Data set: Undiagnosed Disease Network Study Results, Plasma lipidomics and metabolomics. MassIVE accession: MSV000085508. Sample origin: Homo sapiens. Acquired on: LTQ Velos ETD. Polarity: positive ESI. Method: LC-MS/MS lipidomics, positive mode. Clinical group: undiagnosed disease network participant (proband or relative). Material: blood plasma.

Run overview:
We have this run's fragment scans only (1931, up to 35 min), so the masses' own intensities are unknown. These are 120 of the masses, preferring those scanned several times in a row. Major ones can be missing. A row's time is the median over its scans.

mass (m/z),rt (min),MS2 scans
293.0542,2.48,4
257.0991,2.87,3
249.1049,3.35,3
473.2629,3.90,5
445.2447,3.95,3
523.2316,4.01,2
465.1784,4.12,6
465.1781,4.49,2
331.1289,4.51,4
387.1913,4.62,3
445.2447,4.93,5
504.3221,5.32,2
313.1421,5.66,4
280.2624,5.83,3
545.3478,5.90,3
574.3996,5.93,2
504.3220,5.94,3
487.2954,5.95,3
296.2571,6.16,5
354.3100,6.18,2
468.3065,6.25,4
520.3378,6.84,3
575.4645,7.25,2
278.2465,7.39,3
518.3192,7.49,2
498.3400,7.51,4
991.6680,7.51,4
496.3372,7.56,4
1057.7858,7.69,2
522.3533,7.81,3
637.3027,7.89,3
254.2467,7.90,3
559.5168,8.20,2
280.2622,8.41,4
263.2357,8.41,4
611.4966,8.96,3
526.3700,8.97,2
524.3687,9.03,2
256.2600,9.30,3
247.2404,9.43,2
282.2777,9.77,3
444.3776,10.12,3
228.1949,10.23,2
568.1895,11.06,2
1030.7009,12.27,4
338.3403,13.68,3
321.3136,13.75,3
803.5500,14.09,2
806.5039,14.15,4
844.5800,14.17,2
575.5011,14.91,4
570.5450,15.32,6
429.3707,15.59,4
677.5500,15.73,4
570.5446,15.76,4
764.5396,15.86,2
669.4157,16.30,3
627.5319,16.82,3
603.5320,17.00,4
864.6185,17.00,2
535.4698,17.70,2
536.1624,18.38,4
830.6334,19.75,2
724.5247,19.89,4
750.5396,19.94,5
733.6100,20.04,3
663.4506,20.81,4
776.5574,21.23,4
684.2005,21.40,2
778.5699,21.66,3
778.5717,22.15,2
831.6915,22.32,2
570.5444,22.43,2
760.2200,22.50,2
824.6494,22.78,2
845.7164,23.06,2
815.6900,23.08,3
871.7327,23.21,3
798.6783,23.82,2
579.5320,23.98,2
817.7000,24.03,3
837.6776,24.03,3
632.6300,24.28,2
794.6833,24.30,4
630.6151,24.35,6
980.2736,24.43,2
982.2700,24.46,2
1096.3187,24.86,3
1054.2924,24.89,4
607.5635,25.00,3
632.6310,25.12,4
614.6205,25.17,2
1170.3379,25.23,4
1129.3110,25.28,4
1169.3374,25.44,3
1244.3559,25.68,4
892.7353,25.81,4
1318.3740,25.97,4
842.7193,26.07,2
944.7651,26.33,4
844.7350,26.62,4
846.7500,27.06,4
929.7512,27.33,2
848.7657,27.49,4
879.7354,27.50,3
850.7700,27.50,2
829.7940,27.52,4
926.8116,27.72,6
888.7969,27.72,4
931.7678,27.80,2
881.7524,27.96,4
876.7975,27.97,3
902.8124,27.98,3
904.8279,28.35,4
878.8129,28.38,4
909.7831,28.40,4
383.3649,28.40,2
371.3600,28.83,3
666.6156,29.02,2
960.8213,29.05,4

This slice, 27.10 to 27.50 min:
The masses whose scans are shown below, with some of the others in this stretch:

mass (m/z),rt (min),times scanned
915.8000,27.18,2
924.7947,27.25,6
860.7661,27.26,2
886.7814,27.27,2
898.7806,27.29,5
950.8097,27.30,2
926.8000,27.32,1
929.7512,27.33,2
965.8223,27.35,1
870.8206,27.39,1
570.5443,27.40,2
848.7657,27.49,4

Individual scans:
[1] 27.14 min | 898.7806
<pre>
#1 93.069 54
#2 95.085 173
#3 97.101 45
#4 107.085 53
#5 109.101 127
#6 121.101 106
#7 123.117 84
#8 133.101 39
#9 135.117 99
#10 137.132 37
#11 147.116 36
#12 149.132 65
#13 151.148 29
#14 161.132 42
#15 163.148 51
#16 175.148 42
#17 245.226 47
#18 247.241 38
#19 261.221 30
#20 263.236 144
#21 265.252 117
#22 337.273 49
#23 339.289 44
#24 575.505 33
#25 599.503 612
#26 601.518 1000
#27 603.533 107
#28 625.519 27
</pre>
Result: Level 3: TG 54:5 | C57H100O6 | [M+NH4]+. Sum composition; the individual chains are not resolved.
Peak formulas, by exact mass: 93.069 = C7H9+; 95.085 = C7H11+; 97.101 = C7H13+; 107.085 = C8H11+; 109.101 = C8H13+; 121.101 = C9H13+; 123.117 = C9H15+; 135.117 = C10H15+; 149.132 = C11H17+; 161.132 = C12H17+; 163.148 = C12H19+; 175.148 = C13H19+; 245.226 = C18H29+; 263.236 = C18H31O+; 265.252 = C18H33O+; 337.273 = C21H37O3+; 339.289 = C21H39O3+; 599.503 = C39H67O4+; 601.518 = C39H69O4+; 603.533 = C39H71O4+

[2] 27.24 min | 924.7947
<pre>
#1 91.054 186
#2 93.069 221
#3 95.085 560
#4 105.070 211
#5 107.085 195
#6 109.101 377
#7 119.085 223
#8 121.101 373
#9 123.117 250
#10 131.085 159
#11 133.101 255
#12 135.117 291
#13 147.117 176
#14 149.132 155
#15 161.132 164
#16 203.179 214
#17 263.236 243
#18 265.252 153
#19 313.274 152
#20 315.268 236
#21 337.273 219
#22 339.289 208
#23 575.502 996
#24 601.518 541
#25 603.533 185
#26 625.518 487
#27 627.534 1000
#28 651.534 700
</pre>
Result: triacylglycerol; TG 56:6; C59H102O6; [M+NH4]+. Sum composition; the individual chains are not resolved.
Peak formulas, by exact mass: 91.054 = C7H7+; 93.069 = C7H9+; 95.085 = C7H11+; 105.070 = C8H9+; 107.085 = C8H11+; 109.101 = C8H13+; 119.085 = C9H11+; 121.101 = C9H13+; 123.117 = C9H15+; 131.085 = C10H11+; 133.101 = C10H13+; 135.117 = C10H15+; 147.117 = C11H15+; 149.132 = C11H17+; 161.132 = C12H17+; 203.179 = C15H23+; 263.236 = C18H31O+; 265.252 = C18H33O+; 313.274 = C19H37O3+; 315.268 = C22H35O+; 337.273 = C21H37O3+; 339.289 = C21H39O3+; 575.502 = C37H67O4+; 601.518 = C39H69O4+; 603.533 = C39H71O4+; 625.518 = C41H69O4+; 627.534 = C41H71O4+; 651.534 = C43H71O4+

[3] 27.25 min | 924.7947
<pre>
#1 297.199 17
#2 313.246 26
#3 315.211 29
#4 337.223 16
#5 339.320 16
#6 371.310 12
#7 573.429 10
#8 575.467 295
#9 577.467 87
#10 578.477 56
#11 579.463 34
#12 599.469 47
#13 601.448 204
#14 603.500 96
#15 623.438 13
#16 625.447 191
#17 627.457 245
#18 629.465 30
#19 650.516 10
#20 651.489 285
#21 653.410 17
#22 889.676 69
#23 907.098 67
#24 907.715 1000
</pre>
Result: Tentative composition C59H106NO6+. Some main peaks are unassigned, so the spectrum may be mixed.

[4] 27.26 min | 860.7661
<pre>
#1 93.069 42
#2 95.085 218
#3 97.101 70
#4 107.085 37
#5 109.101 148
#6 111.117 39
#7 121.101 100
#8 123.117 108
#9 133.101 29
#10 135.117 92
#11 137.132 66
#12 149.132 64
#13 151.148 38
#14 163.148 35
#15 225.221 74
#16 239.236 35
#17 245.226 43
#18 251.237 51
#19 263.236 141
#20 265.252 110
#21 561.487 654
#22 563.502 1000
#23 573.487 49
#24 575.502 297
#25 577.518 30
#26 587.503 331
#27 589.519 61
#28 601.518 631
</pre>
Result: Lipid: TG 51:3 (C54H98O6, [M+NH4]+).
Peak formulas, by exact mass: 93.069 = C7H9+; 95.085 = C7H11+; 97.101 = C7H13+; 109.101 = C8H13+; 121.101 = C9H13+; 123.117 = C9H15+; 135.117 = C10H15+; 137.132 = C10H17+; 149.132 = C11H17+; 225.221 = C15H29O+; 245.226 = C18H29+; 251.237 = C17H31O+; 263.236 = C18H31O+; 265.252 = C18H33O+; 561.487 = C36H65O4+; 563.502 = C36H67O4+; 573.487 = C37H65O4+; 575.502 = C37H67O4+; 587.503 = C38H67O4+; 589.519 = C38H69O4+; 601.518 = C39H69O4+

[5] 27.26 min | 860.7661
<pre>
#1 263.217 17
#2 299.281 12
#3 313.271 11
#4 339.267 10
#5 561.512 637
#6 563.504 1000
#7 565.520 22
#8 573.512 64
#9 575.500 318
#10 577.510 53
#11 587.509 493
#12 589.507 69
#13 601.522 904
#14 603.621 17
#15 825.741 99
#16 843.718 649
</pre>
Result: Ion formula C54H102NO6+; adduct and structure open. Estimated probability 0.99.
Peak formulas, by exact mass: 561.512 = C36H67NO3+•; 563.504 = C36H67O4+

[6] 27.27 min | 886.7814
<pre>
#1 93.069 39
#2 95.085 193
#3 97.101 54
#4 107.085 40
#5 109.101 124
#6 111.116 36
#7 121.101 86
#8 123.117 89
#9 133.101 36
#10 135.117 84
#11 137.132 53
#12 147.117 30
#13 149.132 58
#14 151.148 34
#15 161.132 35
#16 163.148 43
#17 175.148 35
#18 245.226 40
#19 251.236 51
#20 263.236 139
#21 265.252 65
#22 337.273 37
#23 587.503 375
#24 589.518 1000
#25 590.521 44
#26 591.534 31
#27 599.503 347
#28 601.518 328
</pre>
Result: triacylglycerol; TG 53:4; C56H100O6; [M+NH4]+. Only the total of carbons and double bonds is known.
Peak formulas, by exact mass: 95.085 = C7H11+; 97.101 = C7H13+; 109.101 = C8H13+; 121.101 = C9H13+; 123.117 = C9H15+; 135.117 = C10H15+; 137.132 = C10H17+; 149.132 = C11H17+; 163.148 = C12H19+; 245.226 = C18H29+; 251.236 = C17H31O+; 263.236 = C18H31O+; 265.252 = C18H33O+; 587.503 = C38H67O4+; 589.518 = C38H69O4+; 599.503 = C39H67O4+; 601.518 = C39H69O4+

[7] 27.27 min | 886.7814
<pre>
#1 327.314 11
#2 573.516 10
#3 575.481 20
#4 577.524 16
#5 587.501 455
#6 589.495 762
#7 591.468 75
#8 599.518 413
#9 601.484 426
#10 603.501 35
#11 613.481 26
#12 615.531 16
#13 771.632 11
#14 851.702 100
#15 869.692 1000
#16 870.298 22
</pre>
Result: Ion formula C56H104NO6+; adduct and structure open. A better scan would help confirm this. Some main peaks are unassigned, so the spectrum may be mixed.

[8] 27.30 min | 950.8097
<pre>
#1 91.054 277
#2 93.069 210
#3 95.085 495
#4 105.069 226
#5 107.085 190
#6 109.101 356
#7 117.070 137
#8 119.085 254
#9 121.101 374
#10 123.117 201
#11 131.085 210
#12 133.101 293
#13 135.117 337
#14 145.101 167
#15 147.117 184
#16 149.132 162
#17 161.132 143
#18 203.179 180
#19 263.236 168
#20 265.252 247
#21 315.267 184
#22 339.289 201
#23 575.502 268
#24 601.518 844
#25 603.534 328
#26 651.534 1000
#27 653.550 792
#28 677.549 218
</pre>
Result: Level 3: TG 58:7 | C61H104O6 | [M+NH4]+.
Peak formulas, by exact mass: 91.054 = C7H7+; 93.069 = C7H9+; 95.085 = C7H11+; 105.069 = C8H9+; 107.085 = C8H11+; 109.101 = C8H13+; 117.070 = C9H9+; 119.085 = C9H11+; 121.101 = C9H13+; 123.117 = C9H15+; 131.085 = C10H11+; 133.101 = C10H13+; 135.117 = C10H15+; 145.101 = C11H13+; 147.117 = C11H15+; 149.132 = C11H17+; 161.132 = C12H17+; 203.179 = C15H23+; 263.236 = C18H31O+; 265.252 = C18H33O+; 315.267 = C22H35O+; 339.289 = C21H39O3+; 575.502 = C37H67O4+; 601.518 = C39H69O4+; 603.534 = C39H71O4+; 651.534 = C43H71O4+; 653.550 = C43H73O4+; 677.549 = C45H73O4+

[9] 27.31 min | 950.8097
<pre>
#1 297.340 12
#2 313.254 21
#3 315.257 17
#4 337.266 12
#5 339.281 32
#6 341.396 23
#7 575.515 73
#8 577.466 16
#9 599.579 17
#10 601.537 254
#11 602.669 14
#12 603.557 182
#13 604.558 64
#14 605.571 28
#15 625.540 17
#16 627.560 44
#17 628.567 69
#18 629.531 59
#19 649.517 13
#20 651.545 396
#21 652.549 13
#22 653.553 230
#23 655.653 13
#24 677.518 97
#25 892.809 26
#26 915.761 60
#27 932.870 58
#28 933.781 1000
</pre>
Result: Tentative composition C61H108NO6+.

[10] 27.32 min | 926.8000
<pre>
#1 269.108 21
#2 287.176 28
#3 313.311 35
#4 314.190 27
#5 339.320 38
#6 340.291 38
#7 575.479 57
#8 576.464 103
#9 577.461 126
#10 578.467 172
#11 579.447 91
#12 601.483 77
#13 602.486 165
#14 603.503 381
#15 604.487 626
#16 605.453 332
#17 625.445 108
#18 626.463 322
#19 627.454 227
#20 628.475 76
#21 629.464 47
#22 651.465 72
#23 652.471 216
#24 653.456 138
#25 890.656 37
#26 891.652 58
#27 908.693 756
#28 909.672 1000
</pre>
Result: Tentative composition C59H106NO6+. The selected precursor is its M+2 isotope peak.

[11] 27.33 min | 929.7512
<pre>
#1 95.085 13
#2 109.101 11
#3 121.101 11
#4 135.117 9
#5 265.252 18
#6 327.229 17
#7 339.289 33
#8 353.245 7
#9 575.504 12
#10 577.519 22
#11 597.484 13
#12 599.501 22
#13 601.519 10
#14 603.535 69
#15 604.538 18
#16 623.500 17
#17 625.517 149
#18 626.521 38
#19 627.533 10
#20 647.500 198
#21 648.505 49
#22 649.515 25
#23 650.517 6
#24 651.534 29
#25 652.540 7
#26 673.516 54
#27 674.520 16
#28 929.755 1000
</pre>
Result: Tentative composition C59H102NaO6+.
Peak formulas, by exact mass: 95.085 = C7H11+; 109.101 = C8H13+; 121.101 = C9H13+; 135.117 = C10H15+; 265.252 = C18H33O+; 327.229 = C20H32NaO2+; 339.289 = C21H39O3+; 575.504 = C37H67O4+; 577.519 = C37H69O4+; 601.519 = C39H69O4+; 603.535 = C39H71O4+; 651.534 = C43H71O4+; 673.516 = C43H70NaO4+; 929.755 = C59H102NaO6+ precursor

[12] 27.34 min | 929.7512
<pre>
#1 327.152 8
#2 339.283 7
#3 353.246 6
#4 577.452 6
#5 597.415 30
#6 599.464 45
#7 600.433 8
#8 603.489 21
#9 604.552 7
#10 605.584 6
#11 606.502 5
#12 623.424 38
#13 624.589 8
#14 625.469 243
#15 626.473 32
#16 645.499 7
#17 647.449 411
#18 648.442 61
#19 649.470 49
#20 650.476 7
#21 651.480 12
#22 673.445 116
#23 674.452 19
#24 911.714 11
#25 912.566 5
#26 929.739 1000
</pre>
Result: Ion formula C59H102NaO6+; adduct and structure open. A better scan would help confirm this.

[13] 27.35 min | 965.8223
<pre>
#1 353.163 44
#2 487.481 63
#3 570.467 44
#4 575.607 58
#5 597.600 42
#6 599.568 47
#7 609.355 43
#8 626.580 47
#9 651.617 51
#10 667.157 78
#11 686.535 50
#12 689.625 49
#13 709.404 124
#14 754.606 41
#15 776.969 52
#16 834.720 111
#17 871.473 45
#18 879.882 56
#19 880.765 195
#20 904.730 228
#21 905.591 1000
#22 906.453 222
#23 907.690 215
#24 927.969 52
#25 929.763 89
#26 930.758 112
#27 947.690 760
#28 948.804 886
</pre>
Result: Ion formula C61H109N2O6+; adduct and structure open. This ion alone may not settle the call.

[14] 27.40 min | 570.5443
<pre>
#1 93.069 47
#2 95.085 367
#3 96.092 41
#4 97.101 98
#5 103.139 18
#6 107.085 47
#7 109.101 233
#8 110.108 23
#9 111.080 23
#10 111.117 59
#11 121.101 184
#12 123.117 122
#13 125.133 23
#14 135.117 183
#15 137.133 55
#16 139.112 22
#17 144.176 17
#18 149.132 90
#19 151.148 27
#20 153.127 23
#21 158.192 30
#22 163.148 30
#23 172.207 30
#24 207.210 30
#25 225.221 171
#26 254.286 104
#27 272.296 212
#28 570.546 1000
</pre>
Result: By mass alone: 163.148 C12H19+, 153.127 C10H17O+, 151.148 C11H19+, 149.132 C11H17+, 139.112 C9H15O+, 137.133 C10H17+, 135.117 C10H15+, 125.133 C9H17+, 123.117 C9H15+, 121.101 C9H13+, 111.117 C8H15+, 111.080 C7H11O+, 109.101 C8H13+, 107.085 C8H11+, 97.101 C7H13+, 95.085 C7H11+, 93.069 C7H9+.

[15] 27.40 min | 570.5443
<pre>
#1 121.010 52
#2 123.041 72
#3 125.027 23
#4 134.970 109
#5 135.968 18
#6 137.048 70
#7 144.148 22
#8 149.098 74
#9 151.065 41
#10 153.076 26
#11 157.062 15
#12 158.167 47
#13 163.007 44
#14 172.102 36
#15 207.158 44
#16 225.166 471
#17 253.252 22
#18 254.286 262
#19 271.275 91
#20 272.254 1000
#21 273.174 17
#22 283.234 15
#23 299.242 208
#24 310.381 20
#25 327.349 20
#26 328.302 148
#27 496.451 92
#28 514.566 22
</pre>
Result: Tentative composition C35H72NO4+. A better scan would help confirm this.

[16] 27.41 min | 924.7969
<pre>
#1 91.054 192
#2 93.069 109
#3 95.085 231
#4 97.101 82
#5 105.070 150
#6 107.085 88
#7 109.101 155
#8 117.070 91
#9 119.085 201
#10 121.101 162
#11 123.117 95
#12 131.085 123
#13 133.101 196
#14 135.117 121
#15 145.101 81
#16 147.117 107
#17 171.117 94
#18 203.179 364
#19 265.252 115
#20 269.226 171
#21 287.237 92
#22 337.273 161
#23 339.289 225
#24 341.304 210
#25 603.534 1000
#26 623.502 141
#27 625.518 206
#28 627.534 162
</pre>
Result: Lipid: TG 56:6 (C59H102O6, [M+NH4]+). Sum composition; the individual chains are not resolved.
Peak formulas, by exact mass: 91.054 = C7H7+; 93.069 = C7H9+; 95.085 = C7H11+; 97.101 = C7H13+; 105.070 = C8H9+; 107.085 = C8H11+; 109.101 = C8H13+; 117.070 = C9H9+; 119.085 = C9H11+; 121.101 = C9H13+; 123.117 = C9H15+; 131.085 = C10H11+; 133.101 = C10H13+; 135.117 = C10H15+; 145.101 = C11H13+; 147.117 = C11H15+; 171.117 = C13H15+; 203.179 = C15H23+; 265.252 = C18H33O+; 269.226 = C20H29+; 287.237 = C20H31O+; 337.273 = C21H37O3+; 339.289 = C21H39O3+; 341.304 = C21H41O3+; 603.534 = C39H71O4+; 623.502 = C41H67O4+; 625.518 = C41H69O4+; 627.534 = C41H71O4+

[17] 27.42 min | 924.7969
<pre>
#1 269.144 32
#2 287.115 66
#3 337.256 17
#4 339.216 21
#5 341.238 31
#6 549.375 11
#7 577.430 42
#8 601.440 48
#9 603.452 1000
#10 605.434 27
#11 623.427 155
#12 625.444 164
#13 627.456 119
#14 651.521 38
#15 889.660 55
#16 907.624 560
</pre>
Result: Tentative composition C59H106NO6+.

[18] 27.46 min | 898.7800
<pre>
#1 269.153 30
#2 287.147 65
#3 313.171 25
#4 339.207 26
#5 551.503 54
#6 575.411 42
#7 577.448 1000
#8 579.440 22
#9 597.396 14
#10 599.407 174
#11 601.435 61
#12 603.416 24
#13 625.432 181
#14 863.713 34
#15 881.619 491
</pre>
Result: Tentative composition C57H104NO6+. A better scan would help confirm this.

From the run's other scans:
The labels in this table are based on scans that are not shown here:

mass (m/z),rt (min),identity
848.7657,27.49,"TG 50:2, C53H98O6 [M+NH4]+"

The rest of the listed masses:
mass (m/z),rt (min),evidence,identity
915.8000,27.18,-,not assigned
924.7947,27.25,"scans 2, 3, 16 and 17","TG 56:6, C59H102O6 [M+NH4]+"
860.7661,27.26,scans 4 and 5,"TG 51:3, C54H98O6 [M+NH4]+"
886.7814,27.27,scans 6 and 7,"TG 53:4, C56H100O6 [M+NH4]+"
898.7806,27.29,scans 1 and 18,"TG 54:5, C57H100O6 [M+NH4]+"
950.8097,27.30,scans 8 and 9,"TG 58:7, C61H104O6 [M+NH4]+"
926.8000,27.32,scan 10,perhaps an isotope peak of C59H106NO6+
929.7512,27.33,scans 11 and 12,tentatively C59H102NaO6+
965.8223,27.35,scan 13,probably C61H109N2O6+
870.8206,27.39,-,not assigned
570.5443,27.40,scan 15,tentatively C35H72NO4+